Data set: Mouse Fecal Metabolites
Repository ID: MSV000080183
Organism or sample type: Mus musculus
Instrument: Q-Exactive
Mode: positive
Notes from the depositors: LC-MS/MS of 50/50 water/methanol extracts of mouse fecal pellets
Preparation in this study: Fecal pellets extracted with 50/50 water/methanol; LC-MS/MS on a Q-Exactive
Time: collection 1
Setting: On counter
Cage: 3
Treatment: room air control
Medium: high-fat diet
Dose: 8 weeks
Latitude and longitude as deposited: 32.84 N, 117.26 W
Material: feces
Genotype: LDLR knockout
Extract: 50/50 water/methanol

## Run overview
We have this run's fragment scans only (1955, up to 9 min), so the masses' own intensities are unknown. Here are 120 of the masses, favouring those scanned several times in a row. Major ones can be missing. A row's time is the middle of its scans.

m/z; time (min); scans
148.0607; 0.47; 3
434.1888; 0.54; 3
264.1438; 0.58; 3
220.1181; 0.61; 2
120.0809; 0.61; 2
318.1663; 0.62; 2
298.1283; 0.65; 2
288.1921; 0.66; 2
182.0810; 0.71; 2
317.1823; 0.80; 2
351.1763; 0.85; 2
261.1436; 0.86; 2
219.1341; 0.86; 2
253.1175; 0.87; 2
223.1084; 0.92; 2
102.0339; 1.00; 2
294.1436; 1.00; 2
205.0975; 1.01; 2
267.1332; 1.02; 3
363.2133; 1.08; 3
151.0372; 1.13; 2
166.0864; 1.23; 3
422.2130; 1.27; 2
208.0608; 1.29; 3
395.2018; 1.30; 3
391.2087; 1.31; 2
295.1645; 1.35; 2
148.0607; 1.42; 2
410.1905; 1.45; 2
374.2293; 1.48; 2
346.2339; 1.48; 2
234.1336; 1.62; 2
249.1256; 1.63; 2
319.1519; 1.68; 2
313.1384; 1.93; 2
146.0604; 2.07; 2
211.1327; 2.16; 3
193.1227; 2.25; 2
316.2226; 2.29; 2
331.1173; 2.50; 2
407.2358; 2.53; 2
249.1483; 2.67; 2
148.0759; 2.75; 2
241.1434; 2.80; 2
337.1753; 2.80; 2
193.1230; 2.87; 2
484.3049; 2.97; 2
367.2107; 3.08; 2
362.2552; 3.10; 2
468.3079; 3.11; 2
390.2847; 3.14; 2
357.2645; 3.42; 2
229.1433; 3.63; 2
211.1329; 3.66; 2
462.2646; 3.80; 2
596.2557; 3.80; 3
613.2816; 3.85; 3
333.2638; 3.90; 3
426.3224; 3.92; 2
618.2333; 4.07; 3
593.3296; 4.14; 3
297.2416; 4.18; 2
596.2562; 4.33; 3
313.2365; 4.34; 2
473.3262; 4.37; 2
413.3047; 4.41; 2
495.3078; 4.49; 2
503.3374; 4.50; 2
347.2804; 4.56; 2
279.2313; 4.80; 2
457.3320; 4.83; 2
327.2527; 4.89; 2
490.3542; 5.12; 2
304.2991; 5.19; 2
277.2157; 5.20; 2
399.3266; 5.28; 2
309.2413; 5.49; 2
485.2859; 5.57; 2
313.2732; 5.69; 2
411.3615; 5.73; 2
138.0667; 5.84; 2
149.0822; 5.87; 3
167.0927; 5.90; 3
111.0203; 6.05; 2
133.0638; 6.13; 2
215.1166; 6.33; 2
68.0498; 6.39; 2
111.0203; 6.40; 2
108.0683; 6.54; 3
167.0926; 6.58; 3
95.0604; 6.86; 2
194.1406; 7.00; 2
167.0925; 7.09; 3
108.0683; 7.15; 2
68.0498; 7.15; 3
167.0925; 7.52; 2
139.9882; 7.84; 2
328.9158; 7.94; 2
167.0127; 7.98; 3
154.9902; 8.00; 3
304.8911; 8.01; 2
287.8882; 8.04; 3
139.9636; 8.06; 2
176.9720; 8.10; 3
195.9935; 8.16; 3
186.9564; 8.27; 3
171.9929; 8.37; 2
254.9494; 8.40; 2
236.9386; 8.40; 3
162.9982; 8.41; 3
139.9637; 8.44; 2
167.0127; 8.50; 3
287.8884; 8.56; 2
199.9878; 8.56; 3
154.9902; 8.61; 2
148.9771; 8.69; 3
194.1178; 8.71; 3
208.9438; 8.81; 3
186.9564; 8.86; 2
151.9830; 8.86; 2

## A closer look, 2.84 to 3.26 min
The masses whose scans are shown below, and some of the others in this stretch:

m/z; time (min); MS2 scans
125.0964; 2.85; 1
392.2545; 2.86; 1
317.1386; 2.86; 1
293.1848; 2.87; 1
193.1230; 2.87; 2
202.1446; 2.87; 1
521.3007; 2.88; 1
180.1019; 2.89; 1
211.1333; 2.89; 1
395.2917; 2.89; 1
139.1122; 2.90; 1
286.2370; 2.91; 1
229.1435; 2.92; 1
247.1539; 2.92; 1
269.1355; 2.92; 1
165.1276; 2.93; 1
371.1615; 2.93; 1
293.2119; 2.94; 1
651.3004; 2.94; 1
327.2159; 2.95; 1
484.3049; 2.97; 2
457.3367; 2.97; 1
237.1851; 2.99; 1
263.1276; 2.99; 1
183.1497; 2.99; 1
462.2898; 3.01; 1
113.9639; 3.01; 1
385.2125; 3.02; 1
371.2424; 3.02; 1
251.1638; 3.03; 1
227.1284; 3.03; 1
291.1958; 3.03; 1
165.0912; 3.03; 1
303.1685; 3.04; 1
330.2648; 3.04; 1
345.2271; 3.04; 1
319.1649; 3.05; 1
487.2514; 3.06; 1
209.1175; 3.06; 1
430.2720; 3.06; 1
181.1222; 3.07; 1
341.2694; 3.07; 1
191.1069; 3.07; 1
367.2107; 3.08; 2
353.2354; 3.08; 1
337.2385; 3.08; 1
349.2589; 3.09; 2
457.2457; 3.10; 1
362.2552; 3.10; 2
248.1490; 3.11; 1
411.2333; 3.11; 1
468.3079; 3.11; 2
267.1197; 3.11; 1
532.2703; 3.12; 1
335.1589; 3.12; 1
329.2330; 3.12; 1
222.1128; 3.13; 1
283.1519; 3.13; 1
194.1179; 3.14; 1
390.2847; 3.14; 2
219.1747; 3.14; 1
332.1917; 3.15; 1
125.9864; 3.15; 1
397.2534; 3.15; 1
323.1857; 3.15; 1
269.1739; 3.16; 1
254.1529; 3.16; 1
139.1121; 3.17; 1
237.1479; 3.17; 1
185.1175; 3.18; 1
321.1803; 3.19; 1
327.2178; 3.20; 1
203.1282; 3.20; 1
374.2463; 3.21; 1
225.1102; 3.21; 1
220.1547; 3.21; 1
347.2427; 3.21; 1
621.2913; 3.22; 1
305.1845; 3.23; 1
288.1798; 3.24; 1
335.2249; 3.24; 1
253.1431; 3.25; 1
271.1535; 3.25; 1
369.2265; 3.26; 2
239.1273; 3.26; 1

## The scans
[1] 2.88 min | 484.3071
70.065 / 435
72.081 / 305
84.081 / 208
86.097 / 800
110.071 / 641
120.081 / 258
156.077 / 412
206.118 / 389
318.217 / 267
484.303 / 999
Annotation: Tentative formulas, best first: C29H42NO5+, score 0.82. Under C29H42NO5+: peaks explained: 206.118 C12H16NO2+, 120.081 C8H10N+, 86.097 C5H12N+, 84.081 C5H10N+, 72.081 C4H10N+, 70.065 C4H8N+.

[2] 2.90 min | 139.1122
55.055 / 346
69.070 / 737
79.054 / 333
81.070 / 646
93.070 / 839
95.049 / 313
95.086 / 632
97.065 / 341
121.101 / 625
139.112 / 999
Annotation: Composition C9H15O+; not identified further. Estimated probability 1.00.
Peak assignments:
- 55.055 = C4H7+ (loss of C5H8O)
- 69.070 = C5H9+ (loss of C4H6O)
- 79.054 = C6H7+ (loss of C3H8O)
- 81.070 = C6H9+ (loss of C3H6O)
- 93.070 = C7H9+ (loss of C2H6O)
- 95.049 = C6H7O+ (loss of C3H8)
- 95.086 = C7H11+ (loss of C2H4O)
- 97.065 = C6H9O+ (loss of C3H6)
- 139.112 = C9H15O+ precursor

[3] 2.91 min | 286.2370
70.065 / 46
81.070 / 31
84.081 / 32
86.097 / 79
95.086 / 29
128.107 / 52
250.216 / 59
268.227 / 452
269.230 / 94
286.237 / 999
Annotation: C16H32NO3+; most likely C16H31NO3 as [M+H]+. No structure assigned. Estimated probability 0.84.
Structure candidates for C16H31NO3 [M+H]+, most likely first:
- CC1NC(CCCCCCCCCC(=O)O)CCC1O (in silico) (13%)
- something else (87%)
Peak assignments:
- 70.065 = C4H8N+
- 81.070 = C6H9+
- 84.081 = C5H10N+
- 86.097 = C5H12N+
- 95.086 = C7H11+
- 128.107 = C7H14NO+
- 250.216 = C16H28NO+ (loss of 2 H2O)
- 268.227 = C16H30NO2+ (loss of H2O)
- 286.237 = C16H32NO3+ precursor

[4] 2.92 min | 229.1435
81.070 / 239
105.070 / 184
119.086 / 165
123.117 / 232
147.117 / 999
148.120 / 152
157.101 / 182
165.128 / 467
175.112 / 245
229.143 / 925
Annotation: Composition C12H21O4+; not identified further. Estimated probability 1.00.
Peak assignments:
- 81.070 = C6H9+
- 105.070 = C8H9+
- 119.086 = C9H11+
- 123.117 = C9H15+
- 147.117 = C11H15+
- 157.101 = C12H13+
- 165.128 = C11H17O+ (loss of CH2O2 + H2O)
- 175.112 = C12H15O+ (loss of 3 H2O)
- 229.143 = C12H21O4+ precursor

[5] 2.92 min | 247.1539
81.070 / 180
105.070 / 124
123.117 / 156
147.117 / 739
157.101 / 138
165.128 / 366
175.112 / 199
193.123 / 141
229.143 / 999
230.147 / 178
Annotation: C12H23O5+; most likely C12H22O5 as [M+H]+. No structure assigned. Estimated probability 0.99.
Peak assignments:
- 81.070 = C6H9+
- 105.070 = C8H9+
- 123.117 = C9H15+
- 147.117 = C11H15+
- 157.101 = C12H13+
- 165.128 = C11H17O+
- 175.112 = C12H15O+
- 193.123 = C12H17O2+ (loss of 3 H2O)
- 229.143 = C12H21O4+ (loss of H2O)

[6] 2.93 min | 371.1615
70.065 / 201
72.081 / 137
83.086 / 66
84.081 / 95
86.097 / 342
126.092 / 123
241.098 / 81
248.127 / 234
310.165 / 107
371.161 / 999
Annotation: Low-mass fragments fit 86.097 C5H12N+, 84.081 C5H10N+, 83.086 C6H11+, 72.081 C4H10N+, 70.065 C4H8N+. Commonly read as 86.097 (leucine or isoleucine immonium), 84.081 (lysine or pipecolate immonium), 70.065 (proline immonium), though other structures fit.

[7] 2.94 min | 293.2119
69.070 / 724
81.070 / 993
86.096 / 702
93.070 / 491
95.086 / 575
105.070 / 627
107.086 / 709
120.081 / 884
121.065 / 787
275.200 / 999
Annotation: Mass differences fit H2O to 275.200. Low-mass fragments fit 107.086 C8H11+, 105.070 C8H9+, 95.086 C7H11+, 93.070 C7H9+, 86.096 C5H12N+, 81.070 C6H9+, 69.070 C5H9+. Commonly read as 86.096 (leucine or isoleucine immonium), though other structures fit.

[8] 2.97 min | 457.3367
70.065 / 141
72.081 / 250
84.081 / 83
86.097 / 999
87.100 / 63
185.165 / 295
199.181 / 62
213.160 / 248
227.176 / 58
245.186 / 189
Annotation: C23H45N4O5+; most likely C23H44N4O5 as [M+H]+. No structure assigned. Estimated probability 0.98.
Peak assignments:
- 70.065 = C4H8N+
- 72.081 = C4H10N+
- 84.081 = C5H10N+
- 86.097 = C5H12N+
- 185.165 = C10H21N2O+
- 199.181 = C11H23N2O+
- 213.160 = C11H21N2O2+
- 227.176 = C12H23N2O2+
- 245.186 = C12H25N2O3+

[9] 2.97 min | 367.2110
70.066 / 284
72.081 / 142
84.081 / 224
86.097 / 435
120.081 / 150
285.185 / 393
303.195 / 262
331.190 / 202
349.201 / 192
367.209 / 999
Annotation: Mass differences fit H2O to 349.201, 2 H2O to 331.190, CH2O2 + H2O to 303.195. Low-mass fragments fit 120.081 C8H10N+, 86.097 C5H12N+, 84.081 C5H10N+, 72.081 C4H10N+, 70.066 C4H8N+. Commonly read as 120.081 (phenylalanine immonium), 86.097 (leucine or isoleucine immonium), 84.081 (lysine or pipecolate immonium), though other structures fit.

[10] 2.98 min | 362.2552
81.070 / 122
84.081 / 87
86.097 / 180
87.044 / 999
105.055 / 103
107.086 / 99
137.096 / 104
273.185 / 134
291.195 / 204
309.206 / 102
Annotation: C18H36NO6+; most likely C18H32O6 as [M+NH4]+. No structure assigned. A better scan would help confirm this. Estimated probability 0.88.
Structure candidates for C18H32O6 [M+NH4]+, most likely first:
- delta14-10-PhytoF, CCC(O)C=CC1OC(C(O)CCCCCCCC(=O)O)CC1O (6%)
- FA 18:2+4O, CCC(O)C1CC(O)C(C=CC(O)CCCCCCCC(=O)O)O1 (3%)
- delta14-9-PhytoF, CCC(O)C=CC(O)C1CC(O)C(CCCCCCCC(=O)O)O1 (3%)
- delta10-13-PhytoF, CCC1OC(C(O)C=CC(O)CCCCCCCC(=O)O)CC1O (3%)
- something else (85%)
Peak assignments:
- 81.070 = C6H9+
- 87.044 = C4H7O2+
- 105.055 = C4H9O3+
- 107.086 = C8H11+
- 137.096 = C9H13O+
- 273.185 = C18H25O2+
- 291.195 = C18H27O3+
- 309.206 = C18H29O4+ (loss of 2 H2O + NH3)

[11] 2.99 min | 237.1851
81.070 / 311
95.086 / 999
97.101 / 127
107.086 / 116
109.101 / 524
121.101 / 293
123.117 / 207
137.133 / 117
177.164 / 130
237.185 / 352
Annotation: C15H25O2+; most likely C15H24O2 as [M+H]+. No structure assigned. Estimated probability 0.87.
Peak assignments:
- 81.070 = C6H9+
- 95.086 = C7H11+
- 97.101 = C7H13+
- 107.086 = C8H11+
- 109.101 = C8H13+
- 123.117 = C9H15+
- 137.133 = C10H17+
- 177.164 = C13H21+ (loss of C2H4O2)
- 237.185 = C15H25O2+ precursor

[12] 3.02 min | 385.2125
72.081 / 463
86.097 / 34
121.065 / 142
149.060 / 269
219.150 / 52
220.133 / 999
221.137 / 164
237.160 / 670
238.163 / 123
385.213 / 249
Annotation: Composition C22H29N2O4+; not identified further. Estimated probability 0.98.
Peak assignments:
- 72.081 = C4H10N+
- 121.065 = C8H9O+
- 149.060 = C9H9O2+
- 219.150 = C13H19N2O+
- 220.133 = C13H18NO2+
- 237.160 = C13H21N2O2+
- 385.213 = C22H29N2O4+ precursor

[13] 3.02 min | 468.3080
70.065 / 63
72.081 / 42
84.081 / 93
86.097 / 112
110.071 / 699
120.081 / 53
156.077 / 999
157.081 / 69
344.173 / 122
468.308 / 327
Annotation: C24H42N3O6+; most likely C24H41N3O6 as [M+H]+. No structure assigned. Estimated probability 0.89. Likely class: Carboxylic acids and derivatives. A better scan would help confirm this.
Peak assignments:
- 70.065 = C4H8N+
- 72.081 = C4H10N+
- 84.081 = C5H10N+
- 86.097 = C5H12N+
- 110.071 = C5H8N3+
- 120.081 = C8H10N+
- 156.077 = C6H10N3O2+
- 468.308 = C24H42N3O6+ precursor

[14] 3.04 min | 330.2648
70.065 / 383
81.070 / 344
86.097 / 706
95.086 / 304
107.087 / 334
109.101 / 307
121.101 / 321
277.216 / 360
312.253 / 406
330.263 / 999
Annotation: Composition C18H36NO4+; not identified further. Estimated probability 1.00.
Peak assignments:
- 70.065 = C4H8N+
- 81.070 = C6H9+
- 86.097 = C5H12N+
- 95.086 = C7H11+
- 107.087 = C8H11+
- 109.101 = C8H13+
- 277.216 = C18H29O2+ (loss of 2 H2O + NH3)
- 312.253 = C18H34NO3+ (loss of H2O)
- 330.263 = C18H36NO4+ precursor

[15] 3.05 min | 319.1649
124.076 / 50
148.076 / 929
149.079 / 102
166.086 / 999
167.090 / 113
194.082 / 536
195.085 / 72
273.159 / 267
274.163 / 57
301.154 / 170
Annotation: C17H23N2O4+; most likely C17H22N2O4 as [M+H]+. No structure assigned. Estimated probability 0.96.
Peak assignments:
- 124.076 = C7H10NO+
- 148.076 = C9H10NO+
- 166.086 = C9H12NO2+
- 194.082 = C10H12NO3+
- 273.159 = C16H21N2O2+ (loss of CH2O2)
- 301.154 = C17H21N2O3+ (loss of H2O)

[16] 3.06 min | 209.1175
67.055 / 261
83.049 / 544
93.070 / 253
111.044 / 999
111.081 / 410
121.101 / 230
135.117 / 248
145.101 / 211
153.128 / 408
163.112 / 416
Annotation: Composition C12H17O3+; not identified further. Estimated probability 1.00.
Peak assignments:
- 67.055 = C5H7+
- 83.049 = C5H7O+
- 93.070 = C7H9+
- 111.044 = C6H7O2+ (loss of C6H10O)
- 111.081 = C7H11O+ (loss of C5H6O2)
- 135.117 = C10H15+ (loss of C2H2O3)
- 145.101 = C11H13+ (loss of CH2O2 + H2O)
- 153.128 = C10H17O+ (loss of C2O2)
- 163.112 = C11H15O+ (loss of CH2O2)

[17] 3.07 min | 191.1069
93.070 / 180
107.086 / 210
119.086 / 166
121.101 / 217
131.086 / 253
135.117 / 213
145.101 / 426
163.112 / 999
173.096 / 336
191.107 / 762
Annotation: Composition C12H15O2+; not identified further. Estimated probability 1.00.
Peak assignments:
- 93.070 = C7H9+ (loss of C5H6O2)
- 107.086 = C8H11+ (loss of C4H4O2)
- 119.086 = C9H11+ (loss of C3H4O2)
- 131.086 = C10H11+ (loss of C2H4O2)
- 135.117 = C10H15+ (loss of C2O2)
- 145.101 = C11H13+ (loss of CH2O2)
- 163.112 = C11H15O+ (loss of CO)
- 173.096 = C12H13O+ (loss of H2O)
- 191.107 = C12H15O2+ precursor

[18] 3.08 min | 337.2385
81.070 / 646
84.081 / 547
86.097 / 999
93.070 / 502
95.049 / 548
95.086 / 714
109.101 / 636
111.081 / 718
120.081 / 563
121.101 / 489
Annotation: Low-mass fragments fit 120.081 C8H10N+, 109.101 C8H13+, 95.086 C7H11+, 93.070 C7H9+, 86.097 C5H12N+, 84.081 C5H10N+, 81.070 C6H9+. Commonly read as 120.081 (phenylalanine immonium), 86.097 (leucine or isoleucine immonium), 84.081 (lysine or pipecolate immonium), though other structures fit.

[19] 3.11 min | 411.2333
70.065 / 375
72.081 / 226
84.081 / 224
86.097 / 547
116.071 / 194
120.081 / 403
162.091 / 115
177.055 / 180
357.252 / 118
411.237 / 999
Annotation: Tentative formulas, best first: C17H35N2O9+, score 0.11. Low-mass fragments fit 120.081 C8H10N+, 116.071 C5H10NO2+, 86.097 C5H12N+, 84.081 C5H10N+, 72.081 C4H10N+, 70.065 C4H8N+. Commonly read as 120.081 (phenylalanine immonium), 86.097 (leucine or isoleucine immonium), 84.081 (lysine or pipecolate immonium), though other structures fit.

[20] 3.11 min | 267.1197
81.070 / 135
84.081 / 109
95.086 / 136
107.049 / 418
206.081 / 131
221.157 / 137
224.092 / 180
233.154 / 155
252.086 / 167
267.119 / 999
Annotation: Low-mass fragments fit 95.086 C7H11+, 84.081 C5H10N+, 81.070 C6H9+. Commonly read as 84.081 (lysine or pipecolate immonium), though other structures fit.

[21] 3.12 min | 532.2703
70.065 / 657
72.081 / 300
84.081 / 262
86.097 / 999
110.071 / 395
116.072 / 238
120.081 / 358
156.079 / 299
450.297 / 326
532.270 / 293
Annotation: Tentative formulas, best first: C27H43NNaO6S+, score 0.08. Low-mass fragments fit 120.081 C8H10N+, 116.072 C5H10NO2+, 86.097 C5H12N+, 84.081 C5H10N+, 72.081 C4H10N+, 70.065 C4H8N+. Commonly read as 120.081 (phenylalanine immonium), 86.097 (leucine or isoleucine immonium), 84.081 (lysine or pipecolate immonium), though other structures fit.

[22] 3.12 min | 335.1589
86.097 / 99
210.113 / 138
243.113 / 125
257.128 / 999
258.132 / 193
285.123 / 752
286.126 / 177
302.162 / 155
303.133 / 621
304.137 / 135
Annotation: C17H23N2O5+; most likely C17H22N2O5 as [M+H]+. No structure assigned. Estimated probability 0.95.
Peak assignments:
- 86.097 = C5H12N+
- 210.113 = C11H16NO3+
- 243.113 = C14H15N2O2+ (loss of C3H8O3)
- 257.128 = C15H17N2O2+ (loss of C2H6O3)
- 285.123 = C16H17N2O3+
- 303.133 = C16H19N2O4+ (loss of CH4O)

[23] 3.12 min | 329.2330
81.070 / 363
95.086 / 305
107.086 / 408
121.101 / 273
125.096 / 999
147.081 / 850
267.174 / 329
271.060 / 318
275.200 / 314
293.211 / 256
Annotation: Mass differences fit 2 H2O to 293.211, 3 H2O to 275.200. Low-mass fragments fit 107.086 C8H11+, 95.086 C7H11+, 81.070 C6H9+.

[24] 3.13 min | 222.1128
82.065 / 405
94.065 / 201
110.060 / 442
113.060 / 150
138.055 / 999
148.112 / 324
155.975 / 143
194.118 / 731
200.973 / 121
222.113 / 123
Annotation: Composition C12H16NO3+; not identified further. Estimated probability 0.99.
Peak assignments:
- 82.065 = C5H8N+
- 94.065 = C6H8N+
- 110.060 = C6H8NO+
- 113.060 = C6H9O2+
- 138.055 = C7H8NO2+ (loss of C5H8O)
- 148.112 = C10H14N+ (loss of C2H2O3)
- 194.118 = C11H16NO2+ (loss of CO)
- 222.113 = C12H16NO3+ precursor

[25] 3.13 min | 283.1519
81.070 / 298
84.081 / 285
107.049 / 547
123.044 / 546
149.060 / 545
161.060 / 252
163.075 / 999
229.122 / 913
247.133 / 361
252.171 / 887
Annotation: Mass differences fit 2 H2O to 247.133, 3 H2O to 229.122. Low-mass fragments fit 84.081 C5H10N+, 81.070 C6H9+. Commonly read as 84.081 (lysine or pipecolate immonium), though other structures fit.

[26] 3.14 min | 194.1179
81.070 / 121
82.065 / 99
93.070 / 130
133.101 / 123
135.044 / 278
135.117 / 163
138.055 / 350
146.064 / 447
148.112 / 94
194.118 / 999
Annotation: Tentative composition C11H16NO2+. Estimated probability 0.84.
Peak assignments:
- 81.070 = C6H9+
- 82.065 = C5H8N+
- 93.070 = C7H9+
- 133.101 = C10H13+ (loss of CH3NO2)
- 135.044 = C8H7O2+ (loss of C3H9N)
- 135.117 = C10H15+ (loss of CHNO2)
- 138.055 = C7H8NO2+ (loss of C4H8)
- 148.112 = C10H14N+ (loss of CH2O2)
- 194.118 = C11H16NO2+ precursor

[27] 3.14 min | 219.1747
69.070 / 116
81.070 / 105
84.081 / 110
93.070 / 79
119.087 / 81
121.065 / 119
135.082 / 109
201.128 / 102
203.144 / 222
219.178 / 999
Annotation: Low-mass fragments fit 93.070 C7H9+, 81.070 C6H9+, 69.070 C5H9+.

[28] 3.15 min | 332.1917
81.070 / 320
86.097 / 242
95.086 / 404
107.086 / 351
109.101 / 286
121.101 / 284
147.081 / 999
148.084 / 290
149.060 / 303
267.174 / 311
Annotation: Low-mass fragments fit 109.101 C8H13+, 107.086 C8H11+, 95.086 C7H11+, 86.097 C5H12N+, 81.070 C6H9+. Commonly read as 86.097 (leucine or isoleucine immonium), though other structures fit.

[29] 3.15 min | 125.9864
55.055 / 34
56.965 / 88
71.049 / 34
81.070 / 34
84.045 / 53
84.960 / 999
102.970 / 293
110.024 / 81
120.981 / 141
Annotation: Likely calcium adduct ion: CaC3H4NO2+. Estimated probability 0.65.

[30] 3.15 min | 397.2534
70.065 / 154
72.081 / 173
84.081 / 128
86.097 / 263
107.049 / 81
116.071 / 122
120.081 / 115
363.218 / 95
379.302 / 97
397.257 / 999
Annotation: Low-mass fragments fit 120.081 C8H10N+, 116.071 C5H10NO2+, 86.097 C5H12N+, 84.081 C5H10N+, 72.081 C4H10N+, 70.065 C4H8N+. Commonly read as 120.081 (phenylalanine immonium), 86.097 (leucine or isoleucine immonium), 84.081 (lysine or pipecolate immonium), though other structures fit.

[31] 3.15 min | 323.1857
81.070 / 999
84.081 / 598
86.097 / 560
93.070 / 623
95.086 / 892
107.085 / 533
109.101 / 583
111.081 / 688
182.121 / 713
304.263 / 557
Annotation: Low-mass fragments fit 109.101 C8H13+, 107.085 C8H11+, 95.086 C7H11+, 93.070 C7H9+, 86.097 C5H12N+, 84.081 C5H10N+, 81.070 C6H9+. Commonly read as 86.097 (leucine or isoleucine immonium), 84.081 (lysine or pipecolate immonium), though other structures fit.

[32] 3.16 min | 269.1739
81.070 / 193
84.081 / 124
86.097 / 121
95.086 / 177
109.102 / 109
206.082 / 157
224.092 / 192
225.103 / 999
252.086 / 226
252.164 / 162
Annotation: Low-mass fragments fit 109.102 C8H13+, 95.086 C7H11+, 86.097 C5H12N+, 84.081 C5H10N+, 81.070 C6H9+.

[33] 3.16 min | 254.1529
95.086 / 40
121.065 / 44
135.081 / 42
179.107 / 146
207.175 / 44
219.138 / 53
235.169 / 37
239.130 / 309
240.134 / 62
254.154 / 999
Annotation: Tentative composition C17H20NO+. Estimated probability 0.74.
Peak assignments:
- 95.086 = C7H11+
- 121.065 = C8H9O+
- 135.081 = C9H11O+
- 254.154 = C17H20NO+ precursor

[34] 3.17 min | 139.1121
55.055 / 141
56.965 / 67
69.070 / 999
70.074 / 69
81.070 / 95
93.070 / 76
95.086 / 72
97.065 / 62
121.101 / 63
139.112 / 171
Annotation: Composition C9H15O+; not identified further. Estimated probability 1.00.
Peak assignments:
- 55.055 = C4H7+ (loss of C5H8O)
- 69.070 = C5H9+ (loss of C4H6O)
- 81.070 = C6H9+ (loss of C3H6O)
- 93.070 = C7H9+ (loss of C2H6O)
- 95.086 = C7H11+ (loss of C2H4O)
- 97.065 = C6H9O+ (loss of C3H6)
- 139.112 = C9H15O+ precursor

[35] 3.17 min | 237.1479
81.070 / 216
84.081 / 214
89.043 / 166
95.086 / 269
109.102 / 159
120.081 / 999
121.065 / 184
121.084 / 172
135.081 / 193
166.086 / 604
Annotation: Low-mass fragments fit 109.102 C8H13+, 95.086 C7H11+, 84.081 C5H10N+, 81.070 C6H9+. Commonly read as 84.081 (lysine or pipecolate immonium), though other structures fit.

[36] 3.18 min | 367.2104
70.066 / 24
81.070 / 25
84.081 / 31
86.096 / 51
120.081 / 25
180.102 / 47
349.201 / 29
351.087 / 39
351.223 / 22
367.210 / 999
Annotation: Comes out with scan 10, and together they fit one molecule, C18H32O6, as [M+NH4]+ there and [M+Na]+ here. From this scan alone: Mass differences fit H2O to 349.201. Low-mass fragments fit 120.081 C8H10N+, 86.096 C5H12N+, 84.081 C5H10N+, 81.070 C6H9+, 70.066 C4H8N+. Commonly read as 120.081 (phenylalanine immonium), 86.096 (leucine or isoleucine immonium), 84.081 (lysine or pipecolate immonium), though other structures fit.

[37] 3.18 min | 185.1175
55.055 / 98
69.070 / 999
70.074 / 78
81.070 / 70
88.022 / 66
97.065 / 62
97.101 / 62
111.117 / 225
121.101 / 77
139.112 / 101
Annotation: Composition C10H17O3+; not identified further. Estimated probability 1.00.
Peak assignments:
- 55.055 = C4H7+
- 69.070 = C5H9+
- 81.070 = C6H9+
- 97.065 = C6H9O+ (loss of C4H8O2)
- 97.101 = C7H13+ (loss of C3H4O3)
- 111.117 = C8H15+ (loss of C2H2O3)
- 139.112 = C9H15O+ (loss of CH2O2)

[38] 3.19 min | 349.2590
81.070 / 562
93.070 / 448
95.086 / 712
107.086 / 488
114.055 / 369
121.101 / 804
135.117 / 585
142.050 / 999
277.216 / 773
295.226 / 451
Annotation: Mass differences fit 3 H2O to 295.226. Low-mass fragments fit 142.050 C6H8NO3+, 135.117 C10H15+, 114.055 C5H8NO2+, 107.086 C8H11+, 95.086 C7H11+, 93.070 C7H9+, 81.070 C6H9+.

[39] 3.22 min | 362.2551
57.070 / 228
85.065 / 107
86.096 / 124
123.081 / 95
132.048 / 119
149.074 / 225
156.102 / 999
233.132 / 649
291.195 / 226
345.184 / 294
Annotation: Tentative composition C18H36NO6+. A better scan would help confirm this. Estimated probability 0.88.
Peak assignments:
- 57.070 = C4H9+
- 85.065 = C5H9O+
- 123.081 = C8H11O+
- 156.102 = C8H14NO2+
- 291.195 = C18H27O3+

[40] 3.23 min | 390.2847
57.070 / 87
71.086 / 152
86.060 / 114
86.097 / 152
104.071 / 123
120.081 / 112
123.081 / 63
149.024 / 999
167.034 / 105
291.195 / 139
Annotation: Composition C20H40NO6+; not identified further. This ion alone may not settle the call. Estimated probability 0.91.
Peak assignments:
- 57.070 = C4H9+
- 71.086 = C5H11+
- 86.060 = C4H8NO+
- 86.097 = C5H12N+
- 104.071 = C4H10NO2+
- 120.081 = C8H10N+
- 123.081 = C8H11O+
- 149.024 = C8H5O3+
- 167.034 = C8H7O4+
- 291.195 = C18H27O3+

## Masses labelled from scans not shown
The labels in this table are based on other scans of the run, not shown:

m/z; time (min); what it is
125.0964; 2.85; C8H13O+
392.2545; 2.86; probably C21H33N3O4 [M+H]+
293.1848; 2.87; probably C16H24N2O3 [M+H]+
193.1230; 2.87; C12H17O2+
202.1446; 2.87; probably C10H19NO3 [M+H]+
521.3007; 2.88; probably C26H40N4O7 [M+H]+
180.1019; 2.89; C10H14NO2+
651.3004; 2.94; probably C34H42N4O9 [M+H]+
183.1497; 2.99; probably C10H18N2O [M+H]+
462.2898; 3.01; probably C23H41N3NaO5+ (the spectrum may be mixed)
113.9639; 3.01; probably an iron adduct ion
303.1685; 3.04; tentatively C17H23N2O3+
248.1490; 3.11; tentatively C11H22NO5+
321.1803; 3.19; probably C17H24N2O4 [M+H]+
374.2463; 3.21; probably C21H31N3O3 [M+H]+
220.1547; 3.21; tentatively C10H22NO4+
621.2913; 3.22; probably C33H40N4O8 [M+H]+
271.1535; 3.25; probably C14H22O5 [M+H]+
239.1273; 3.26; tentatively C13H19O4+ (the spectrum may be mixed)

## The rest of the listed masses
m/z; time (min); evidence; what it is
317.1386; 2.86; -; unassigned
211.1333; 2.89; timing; probably [M+H-2H2O]+ of the molecule that gives 247.1539 (C12H22O5)
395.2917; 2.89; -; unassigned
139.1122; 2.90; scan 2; C9H15O+
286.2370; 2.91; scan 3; probably C16H31NO3 [M+H]+
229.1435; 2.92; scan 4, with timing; probably [M+H-H2O]+ of the molecule that gives 247.1539 (C12H22O5)
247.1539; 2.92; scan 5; probably C12H22O5 [M+H]+
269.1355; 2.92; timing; probably [M+Na]+ of the molecule that gives 247.1539 (C12H22O5)
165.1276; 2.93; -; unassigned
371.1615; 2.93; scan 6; unassigned
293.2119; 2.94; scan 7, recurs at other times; unassigned (perhaps background, or a peak's tail)
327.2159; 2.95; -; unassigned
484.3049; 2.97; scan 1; unassigned
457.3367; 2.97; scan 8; probably C23H44N4O5 [M+H]+
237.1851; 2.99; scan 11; probably C15H24O2 [M+H]+
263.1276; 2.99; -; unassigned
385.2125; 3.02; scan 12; C22H29N2O4+
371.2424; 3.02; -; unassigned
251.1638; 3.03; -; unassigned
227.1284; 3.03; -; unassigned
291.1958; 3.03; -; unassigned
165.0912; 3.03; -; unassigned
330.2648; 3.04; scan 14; C18H36NO4+
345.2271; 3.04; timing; probably [M+H]+ of the molecule that gives 362.2552 (C18H32O6)
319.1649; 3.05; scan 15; probably C17H22N2O4 [M+H]+
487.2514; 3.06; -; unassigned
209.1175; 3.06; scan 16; C12H17O3+
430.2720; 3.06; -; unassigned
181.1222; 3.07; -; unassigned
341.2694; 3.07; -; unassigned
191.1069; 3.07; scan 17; C12H15O2+
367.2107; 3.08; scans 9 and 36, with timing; probably [M+Na]+ of the molecule that gives 362.2552 (C18H32O6)
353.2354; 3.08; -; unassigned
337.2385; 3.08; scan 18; unassigned
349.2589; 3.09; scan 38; unassigned
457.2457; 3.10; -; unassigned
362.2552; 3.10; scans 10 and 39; probably C18H32O6 [M+NH4]+
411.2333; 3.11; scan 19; unassigned
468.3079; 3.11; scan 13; probably C24H41N3O6 [M+H]+
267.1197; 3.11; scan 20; unassigned
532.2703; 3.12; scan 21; unassigned
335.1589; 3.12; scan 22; probably C17H22N2O5 [M+H]+
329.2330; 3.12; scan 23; unassigned
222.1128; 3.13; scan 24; C12H16NO3+
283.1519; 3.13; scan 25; unassigned
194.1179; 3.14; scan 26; tentatively C11H16NO2+
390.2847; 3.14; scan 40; probably C20H40NO6+
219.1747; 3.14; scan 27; unassigned
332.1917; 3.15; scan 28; unassigned
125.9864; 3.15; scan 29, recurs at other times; probably a calcium adduct ion (perhaps background, or a peak's tail)
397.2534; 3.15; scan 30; unassigned
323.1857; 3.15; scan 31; unassigned
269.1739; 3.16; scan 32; unassigned
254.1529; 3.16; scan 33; tentatively C17H20NO+
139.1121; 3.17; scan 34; C9H15O+
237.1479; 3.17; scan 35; unassigned
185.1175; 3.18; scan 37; C10H17O3+
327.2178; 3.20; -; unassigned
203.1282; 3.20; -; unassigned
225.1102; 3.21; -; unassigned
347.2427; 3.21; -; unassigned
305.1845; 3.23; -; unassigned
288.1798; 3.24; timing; probably [M+NH4]+ of the molecule that gives 271.1535 (C14H22O5)
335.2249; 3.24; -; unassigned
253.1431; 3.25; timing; probably [M+H-H2O]+ of the molecule that gives 271.1535 (C14H22O5)
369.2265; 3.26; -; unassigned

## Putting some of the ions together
- At 2.92 min, 4 masses probably come from one molecule, C12H22O5: 247.1539 [M+H]+, 269.1355 [M+Na]+, 229.1435 [M+H-H2O]+ and 211.1333 [M+H-2H2O]+.
- At 3.10 min, 3 masses probably come from one molecule, C18H32O6: 362.2552 [M+NH4]+, 345.2271 [M+H]+ and 367.2107 [M+Na]+.
- At 3.25 min, 3 masses probably come from one molecule, C14H22O5: 271.1535 [M+H]+, 288.1798 [M+NH4]+ and 253.1431 [M+H-H2O]+.